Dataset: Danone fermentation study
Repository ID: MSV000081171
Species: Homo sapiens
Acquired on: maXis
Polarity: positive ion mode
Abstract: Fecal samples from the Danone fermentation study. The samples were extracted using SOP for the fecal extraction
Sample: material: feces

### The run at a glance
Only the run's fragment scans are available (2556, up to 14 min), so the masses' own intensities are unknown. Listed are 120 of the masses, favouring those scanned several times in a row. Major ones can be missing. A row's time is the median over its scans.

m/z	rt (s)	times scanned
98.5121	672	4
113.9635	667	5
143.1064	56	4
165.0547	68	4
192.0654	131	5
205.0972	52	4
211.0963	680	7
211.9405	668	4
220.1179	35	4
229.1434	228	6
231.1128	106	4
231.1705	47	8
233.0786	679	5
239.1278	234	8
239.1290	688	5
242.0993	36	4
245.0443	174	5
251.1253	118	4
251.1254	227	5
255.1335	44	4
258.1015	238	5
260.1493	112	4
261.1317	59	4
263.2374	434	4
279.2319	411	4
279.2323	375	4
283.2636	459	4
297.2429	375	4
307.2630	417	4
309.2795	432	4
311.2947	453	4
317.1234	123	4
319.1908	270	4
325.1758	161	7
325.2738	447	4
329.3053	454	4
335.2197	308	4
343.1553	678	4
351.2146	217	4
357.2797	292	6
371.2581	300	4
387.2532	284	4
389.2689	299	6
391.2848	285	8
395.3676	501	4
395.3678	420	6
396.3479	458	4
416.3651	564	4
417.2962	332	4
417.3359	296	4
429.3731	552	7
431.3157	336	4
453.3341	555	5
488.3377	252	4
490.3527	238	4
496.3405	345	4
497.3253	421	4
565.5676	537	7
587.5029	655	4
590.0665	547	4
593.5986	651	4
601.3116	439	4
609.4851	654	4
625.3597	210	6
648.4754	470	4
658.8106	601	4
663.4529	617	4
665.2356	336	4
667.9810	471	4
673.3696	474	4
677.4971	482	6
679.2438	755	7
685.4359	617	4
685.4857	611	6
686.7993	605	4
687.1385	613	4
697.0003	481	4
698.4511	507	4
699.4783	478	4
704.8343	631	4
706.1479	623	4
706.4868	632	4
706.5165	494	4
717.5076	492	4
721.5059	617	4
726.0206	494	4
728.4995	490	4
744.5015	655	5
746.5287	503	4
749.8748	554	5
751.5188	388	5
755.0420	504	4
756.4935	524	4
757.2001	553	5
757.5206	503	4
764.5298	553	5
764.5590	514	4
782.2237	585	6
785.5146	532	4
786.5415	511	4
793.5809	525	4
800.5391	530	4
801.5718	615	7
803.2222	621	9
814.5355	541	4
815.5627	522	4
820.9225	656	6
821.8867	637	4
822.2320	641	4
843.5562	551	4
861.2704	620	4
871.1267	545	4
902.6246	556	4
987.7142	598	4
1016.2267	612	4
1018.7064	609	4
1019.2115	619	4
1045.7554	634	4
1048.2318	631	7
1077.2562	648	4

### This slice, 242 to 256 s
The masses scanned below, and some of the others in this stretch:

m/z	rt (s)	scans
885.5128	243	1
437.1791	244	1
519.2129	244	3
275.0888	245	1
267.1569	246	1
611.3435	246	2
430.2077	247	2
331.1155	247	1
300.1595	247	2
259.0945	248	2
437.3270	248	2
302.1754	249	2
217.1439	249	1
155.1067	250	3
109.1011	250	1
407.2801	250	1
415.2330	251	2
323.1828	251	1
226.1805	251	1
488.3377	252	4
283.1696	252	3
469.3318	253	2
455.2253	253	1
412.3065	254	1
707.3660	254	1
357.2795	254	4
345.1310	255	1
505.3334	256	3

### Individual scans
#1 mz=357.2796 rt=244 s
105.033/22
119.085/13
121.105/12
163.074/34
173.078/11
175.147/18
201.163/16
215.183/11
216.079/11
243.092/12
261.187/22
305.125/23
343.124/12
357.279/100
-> Composition C24H37O2+; not identified further. This scan alone may not settle the call.

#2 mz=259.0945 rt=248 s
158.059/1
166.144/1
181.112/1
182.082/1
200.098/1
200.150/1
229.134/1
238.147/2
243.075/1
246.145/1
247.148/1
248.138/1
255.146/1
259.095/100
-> Best ion formula, uncertain: C13H16NaO4+. This scan alone may not settle the call.

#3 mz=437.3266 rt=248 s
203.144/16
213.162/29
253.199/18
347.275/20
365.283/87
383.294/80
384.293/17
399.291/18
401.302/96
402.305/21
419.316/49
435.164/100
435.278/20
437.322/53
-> Precursor loses H2O to 419.316, 3 H2O to 383.294. Formula: undetermined. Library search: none.

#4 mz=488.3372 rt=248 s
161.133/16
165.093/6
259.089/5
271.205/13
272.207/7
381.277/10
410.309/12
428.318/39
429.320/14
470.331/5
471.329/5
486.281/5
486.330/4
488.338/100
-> Composition C29H46NO5+; not identified further. This scan alone may not settle the call.

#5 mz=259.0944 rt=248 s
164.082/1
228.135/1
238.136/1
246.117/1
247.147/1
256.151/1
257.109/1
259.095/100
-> Composition C13H16NaO4+; not identified further. This scan alone may not settle the call.

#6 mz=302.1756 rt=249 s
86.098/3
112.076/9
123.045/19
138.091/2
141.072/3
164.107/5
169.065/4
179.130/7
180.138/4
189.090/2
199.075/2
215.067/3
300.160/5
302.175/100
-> Likely formula C18H23NO3 ([M+H]+, ion C18H24NO3+). (p = 0.92).
Possible structures for C18H23NO3 [M+H]+ (probability): O=C(C=CC=CCCc1ccc(O)c(O)c1)N1CCCCC1 (in silico) (0.20); none of these (0.80)
Fragment ions: 302.175 = C18H24NO3+ (precursor); 199.075 = C13H11O2+; 180.138 = C11H18NO+; 179.130 = C11H17NO+•; 169.065 = C12H9O+; 164.107 = C10H14NO+; 138.091 = C8H12NO+; 123.045 = C7H7O2+; 112.076 = C6H10NO+

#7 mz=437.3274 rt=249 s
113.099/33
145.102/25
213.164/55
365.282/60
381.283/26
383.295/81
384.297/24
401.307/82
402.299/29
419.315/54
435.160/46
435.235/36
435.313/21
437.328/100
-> Composition C26H45O5+; not identified further. This scan alone may not settle the call.

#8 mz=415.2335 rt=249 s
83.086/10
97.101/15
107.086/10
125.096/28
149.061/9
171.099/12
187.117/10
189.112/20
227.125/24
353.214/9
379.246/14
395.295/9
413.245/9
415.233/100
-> Best ion formula, uncertain: C21H35O8+. This scan alone may not settle the call.

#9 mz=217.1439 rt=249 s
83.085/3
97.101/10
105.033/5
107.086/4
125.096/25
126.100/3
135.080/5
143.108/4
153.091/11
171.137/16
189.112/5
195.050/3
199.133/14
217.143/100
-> [M+H]+ of C11H20O4; best candidate, uncertain: azelaic acid monoethyl ester, CCOC(=O)CCCCCCCC(=O)O. (p = 0.51).
Possible structures for C11H20O4 [M+H]+ (probability): azelaic acid monoethyl ester, CCOC(=O)CCCCCCCC(=O)O (0.51); Undecanedioic acid, O=C(O)CCCCCCCCCC(=O)O (0.03); none of these (0.46)
Fragment ions: 217.143 = C11H21O4+ (precursor); 199.133 = C11H19O3+; 189.112 = C9H17O4+; 171.137 = C10H19O2+; 153.091 = C9H13O2+; 135.080 = C9H11O+; 125.096 = C8H13O+; 107.086 = C8H11+; 105.033 = C7H5O+; 97.101 = C7H13+; 83.085 = C6H11+

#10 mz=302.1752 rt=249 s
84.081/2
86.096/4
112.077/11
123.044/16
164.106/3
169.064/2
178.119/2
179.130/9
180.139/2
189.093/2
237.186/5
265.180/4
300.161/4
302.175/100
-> Likely formula C18H23NO3 ([M+H]+, ion C18H24NO3+). (p = 0.80).
Fragment ions: 302.175 = C18H24NO3+ (precursor); 180.139 = C11H18NO+; 179.130 = C11H17NO+•; 169.064 = C12H9O+; 164.106 = C10H14NO+; 123.044 = C7H7O2+; 86.096 = C5H12N+; 84.081 = C5H10N+

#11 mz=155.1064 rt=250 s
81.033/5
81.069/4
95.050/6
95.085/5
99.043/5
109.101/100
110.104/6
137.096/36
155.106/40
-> Likely formula C9H14O2 ([M+H]+, ion C9H15O2+). (p = 0.98).
Possible structures for C9H14O2 [M+H]+ (probability): 2-nonen-4-olide, CCCCCC1C=CC(=O)O1 (0.43); 2-butan-2-yl-2,3-dihydropyran-6-one, CCC(C)C1CC=CC(=O)O1 (0.05); 2-butyl-3-methyl-2H-furan-5-one, CCCCC1OC(=O)C=C1C (0.03); none of these (0.49)
Fragment ions: 155.106 = C9H15O2+ (precursor); 137.096 = C9H13O+; 109.101 = C8H13+; 99.043 = C5H7O2+; 95.085 = C7H11+; 81.033 = C5H5O+

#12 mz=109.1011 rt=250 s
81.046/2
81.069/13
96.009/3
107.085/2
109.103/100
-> Composition C8H13+; not identified further. (p = 0.93).
Fragment ions: 81.069 = C6H9+

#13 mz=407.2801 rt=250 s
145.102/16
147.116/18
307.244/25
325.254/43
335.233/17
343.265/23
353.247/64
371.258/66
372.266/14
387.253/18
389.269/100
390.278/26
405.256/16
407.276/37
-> Likely formula C24H38O5 ([M+H]+, ion C24H39O5+). (p = 0.75). Likely class: Steroids and steroid derivatives.
Possible structures for C24H38O5 [M+H]+ (probability): 3alpha,12beta-Dihydroxy-11-oxo-5beta-cholan-24-oic Acid, CC(CCC(=O)O)C1CCC2C3CCC4CC(O)CCC4(C)C3C(=O)C(O)C12C (0.04); 3-alpha-7-beta-12-keto, CC(CCC(=O)O)C1CCC2C3C(O)CC4CC(O)CCC4(C)C3CC(=O)C12C (0.04); CC1CC(=O)C(C)(CCC(=O)O)C2CCC3(C)C(C(C)CCC(=O)O)CCC3C12 (0.04); none of these (0.88)
Fragment ions: 407.276 = C24H39O5+ (precursor); 390.278 = C24H38O4+•; 389.269 = C24H37O4+; 372.266 = C24H36O3+•; 371.258 = C24H35O3+; 353.247 = C24H33O2+; 147.116 = C11H15+; 145.102 = C11H13+

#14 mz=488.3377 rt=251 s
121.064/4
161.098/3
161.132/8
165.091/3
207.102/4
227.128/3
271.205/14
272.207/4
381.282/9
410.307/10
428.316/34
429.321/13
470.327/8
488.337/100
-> Likely formula C29H45NO5 ([M+H]+, ion C29H46NO5+). (p = 0.94). Likely class: Steroids and steroid derivatives.
Fragment ions: 488.337 = C29H46NO5+ (precursor); 470.327 = C29H44NO4+; 428.316 = C27H42NO3+; 271.205 = C19H27O+; 227.128 = C12H19O4+; 207.102 = C12H15O3+; 165.091 = C10H13O2+; 161.132 = C12H17+

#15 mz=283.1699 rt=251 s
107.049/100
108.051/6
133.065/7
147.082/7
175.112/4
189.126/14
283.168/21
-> Likely formula C19H22O2 ([M+H]+, ion C19H23O2+). This scan alone may not settle the call. (p = 0.73).
Fragment ions: 283.168 = C19H23O2+ (precursor); 133.065 = C9H9O+; 107.049 = C7H7O+

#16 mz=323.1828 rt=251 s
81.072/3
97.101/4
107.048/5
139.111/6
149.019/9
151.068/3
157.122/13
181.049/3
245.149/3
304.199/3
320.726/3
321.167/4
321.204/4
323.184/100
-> Best ion formula, uncertain: C16H28NaO5+. This spectrum alone may not be enough to confirm it.

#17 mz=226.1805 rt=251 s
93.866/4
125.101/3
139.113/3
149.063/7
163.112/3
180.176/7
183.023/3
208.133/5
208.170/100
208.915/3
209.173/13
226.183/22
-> Best ion formula, uncertain: C13H24NO2+. This spectrum alone may not be enough to confirm it. (p = 0.83).
Fragment ions: 208.170 = C13H22NO+

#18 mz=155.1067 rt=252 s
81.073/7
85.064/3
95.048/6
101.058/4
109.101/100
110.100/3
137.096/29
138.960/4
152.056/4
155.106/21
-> Likely formula C9H14O2 ([M+H]+, ion C9H15O2+). This scan alone may not settle the call. (p = 0.91).
Possible structures for C9H14O2 [M+H]+ (probability): 4-methyl-2-propan-2-yl-2,3-dihydropyran-6-one, CC1=CC(=O)OC(C(C)C)C1 (0.34); 2-nonen-4-olide, CCCCCC1C=CC(=O)O1 (0.14); 2-butan-2-yl-2,3-dihydropyran-6-one, CCC(C)C1CC=CC(=O)O1 (0.03); 2-butyl-3-methyl-2H-furan-5-one, CCCCC1OC(=O)C=C1C (0.03); 2-(3-methylcyclohexen-1-yl)acetic acid, CC1C=C(CC(=O)O)CCC1 (0.03); none of these (0.43)
Fragment ions: 155.106 = C9H15O2+ (precursor); 137.096 = C9H13O+; 109.101 = C8H13+; 95.048 = C6H7O+

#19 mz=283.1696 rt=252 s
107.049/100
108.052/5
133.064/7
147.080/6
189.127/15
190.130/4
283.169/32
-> Composition C19H23O2+; not identified further. (p = 1.00).
Possible structures for C19H24O3 [M+H-H2O]+ (probability): Centrolobol, Oc1ccc(CCCCC(O)CCc2ccc(O)cc2)cc1 (0.10); none of these (0.90)
Fragment ions: 283.169 = C19H23O2+ (precursor); 189.127 = C13H17O+; 147.080 = C10H11O+; 133.064 = C9H9O+; 107.049 = C7H7O+

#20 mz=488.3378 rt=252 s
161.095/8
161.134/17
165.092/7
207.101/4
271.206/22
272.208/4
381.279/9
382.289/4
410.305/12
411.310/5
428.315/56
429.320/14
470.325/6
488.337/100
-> Likely formula C29H45NO5 ([M+H]+, ion C29H46NO5+). (p = 0.94). Likely class: Steroids and steroid derivatives.
Fragment ions: 488.337 = C29H46NO5+ (precursor); 470.325 = C29H44NO4+; 428.315 = C27H42NO3+; 410.305 = C27H40NO2+; 381.279 = C26H37O2+; 271.206 = C19H27O+; 207.101 = C12H15O3+; 165.092 = C10H13O2+

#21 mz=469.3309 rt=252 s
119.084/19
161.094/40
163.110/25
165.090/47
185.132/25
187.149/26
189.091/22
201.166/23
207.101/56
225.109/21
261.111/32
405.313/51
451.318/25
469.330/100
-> Composition C30H45O4+; not identified further. (p = 0.98).
Fragment ions: 469.330 = C30H45O4+ (precursor); 405.313 = C29H41O+; 261.111 = C15H17O4+; 207.101 = C12H15O3+; 189.091 = C12H13O2+; 185.132 = C14H17+; 165.090 = C10H13O2+; 119.084 = C9H11+

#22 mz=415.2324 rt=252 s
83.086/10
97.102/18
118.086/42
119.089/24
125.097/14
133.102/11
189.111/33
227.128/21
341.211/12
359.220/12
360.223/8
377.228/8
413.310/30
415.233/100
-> Composition C21H35O8+; not identified further. This scan alone may not settle the call.

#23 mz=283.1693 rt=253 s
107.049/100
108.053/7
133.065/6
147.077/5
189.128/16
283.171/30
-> Likely formula C19H22O2 ([M+H]+, ion C19H23O2+). This scan alone may not settle the call. (p = 0.73).
Fragment ions: 283.171 = C19H23O2+ (precursor); 189.128 = C13H17O+; 133.065 = C9H9O+; 107.049 = C7H7O+

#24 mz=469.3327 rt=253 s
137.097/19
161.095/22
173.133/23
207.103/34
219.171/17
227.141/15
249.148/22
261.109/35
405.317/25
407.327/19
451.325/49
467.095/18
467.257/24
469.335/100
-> Precursor loses CH2O2 + H2O to 405.317. Low-mass fragments fit 173.133 C13H17+. Formula: undetermined. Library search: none.

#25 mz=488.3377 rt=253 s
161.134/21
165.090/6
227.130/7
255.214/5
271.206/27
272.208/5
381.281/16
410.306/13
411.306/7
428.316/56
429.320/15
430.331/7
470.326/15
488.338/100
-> Likely formula C29H45NO5 ([M+H]+, ion C29H46NO5+). (p = 0.91). Likely class: Steroids and steroid derivatives.
Fragment ions: 488.338 = C29H46NO5+ (precursor); 470.326 = C29H44NO4+; 430.331 = C27H44NO3+; 428.316 = C27H42NO3+; 410.306 = C27H40NO2+; 271.206 = C19H27O+; 227.130 = C15H17NO+•; 165.090 = C10H13O2+

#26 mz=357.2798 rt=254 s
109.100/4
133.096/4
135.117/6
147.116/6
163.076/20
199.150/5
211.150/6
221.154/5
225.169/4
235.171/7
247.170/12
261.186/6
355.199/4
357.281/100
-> Low-mass fragments fit 135.117 C10H15+. Formula: undetermined. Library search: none.

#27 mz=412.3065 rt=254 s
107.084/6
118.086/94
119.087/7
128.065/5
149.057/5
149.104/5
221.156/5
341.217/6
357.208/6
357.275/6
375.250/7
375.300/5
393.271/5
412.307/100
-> Best ion formula, uncertain: C23H42NO5+. (p = 0.61). Likely class: Carboxylic acids and derivatives.
Fragment ions: 412.307 = C23H42NO5+ (precursor); 118.086 = C5H12NO2+

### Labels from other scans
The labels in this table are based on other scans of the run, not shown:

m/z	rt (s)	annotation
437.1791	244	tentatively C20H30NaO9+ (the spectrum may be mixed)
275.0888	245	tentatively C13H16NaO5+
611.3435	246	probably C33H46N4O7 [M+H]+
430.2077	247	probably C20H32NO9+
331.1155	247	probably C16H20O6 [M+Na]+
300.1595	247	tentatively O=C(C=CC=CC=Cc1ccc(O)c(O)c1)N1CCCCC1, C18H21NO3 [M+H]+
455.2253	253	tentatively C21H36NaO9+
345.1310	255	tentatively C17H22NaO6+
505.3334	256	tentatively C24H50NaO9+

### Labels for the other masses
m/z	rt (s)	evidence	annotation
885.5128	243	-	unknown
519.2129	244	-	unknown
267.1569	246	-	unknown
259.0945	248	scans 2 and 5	tentatively C13H16NaO4+
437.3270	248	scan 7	probably C26H45O5+
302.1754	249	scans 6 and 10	probably C18H23NO3 [M+H]+
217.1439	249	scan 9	tentatively azelaic acid monoethyl ester, C11H20O4 [M+H]+
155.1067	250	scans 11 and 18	probably C9H14O2 [M+H]+
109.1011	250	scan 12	C8H13+
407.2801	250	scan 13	probably C24H38O5 [M+H]+
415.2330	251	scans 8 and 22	tentatively C21H35O8+
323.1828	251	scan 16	tentatively C16H28NaO5+
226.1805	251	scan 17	tentatively C13H24NO2+
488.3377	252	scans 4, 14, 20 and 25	probably C29H45NO5 [M+H]+
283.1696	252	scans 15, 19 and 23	probably C19H22O2 [M+H]+
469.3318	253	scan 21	C30H45O4+
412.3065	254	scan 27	tentatively C23H42NO5+
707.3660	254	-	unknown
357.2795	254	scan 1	probably C24H37O2+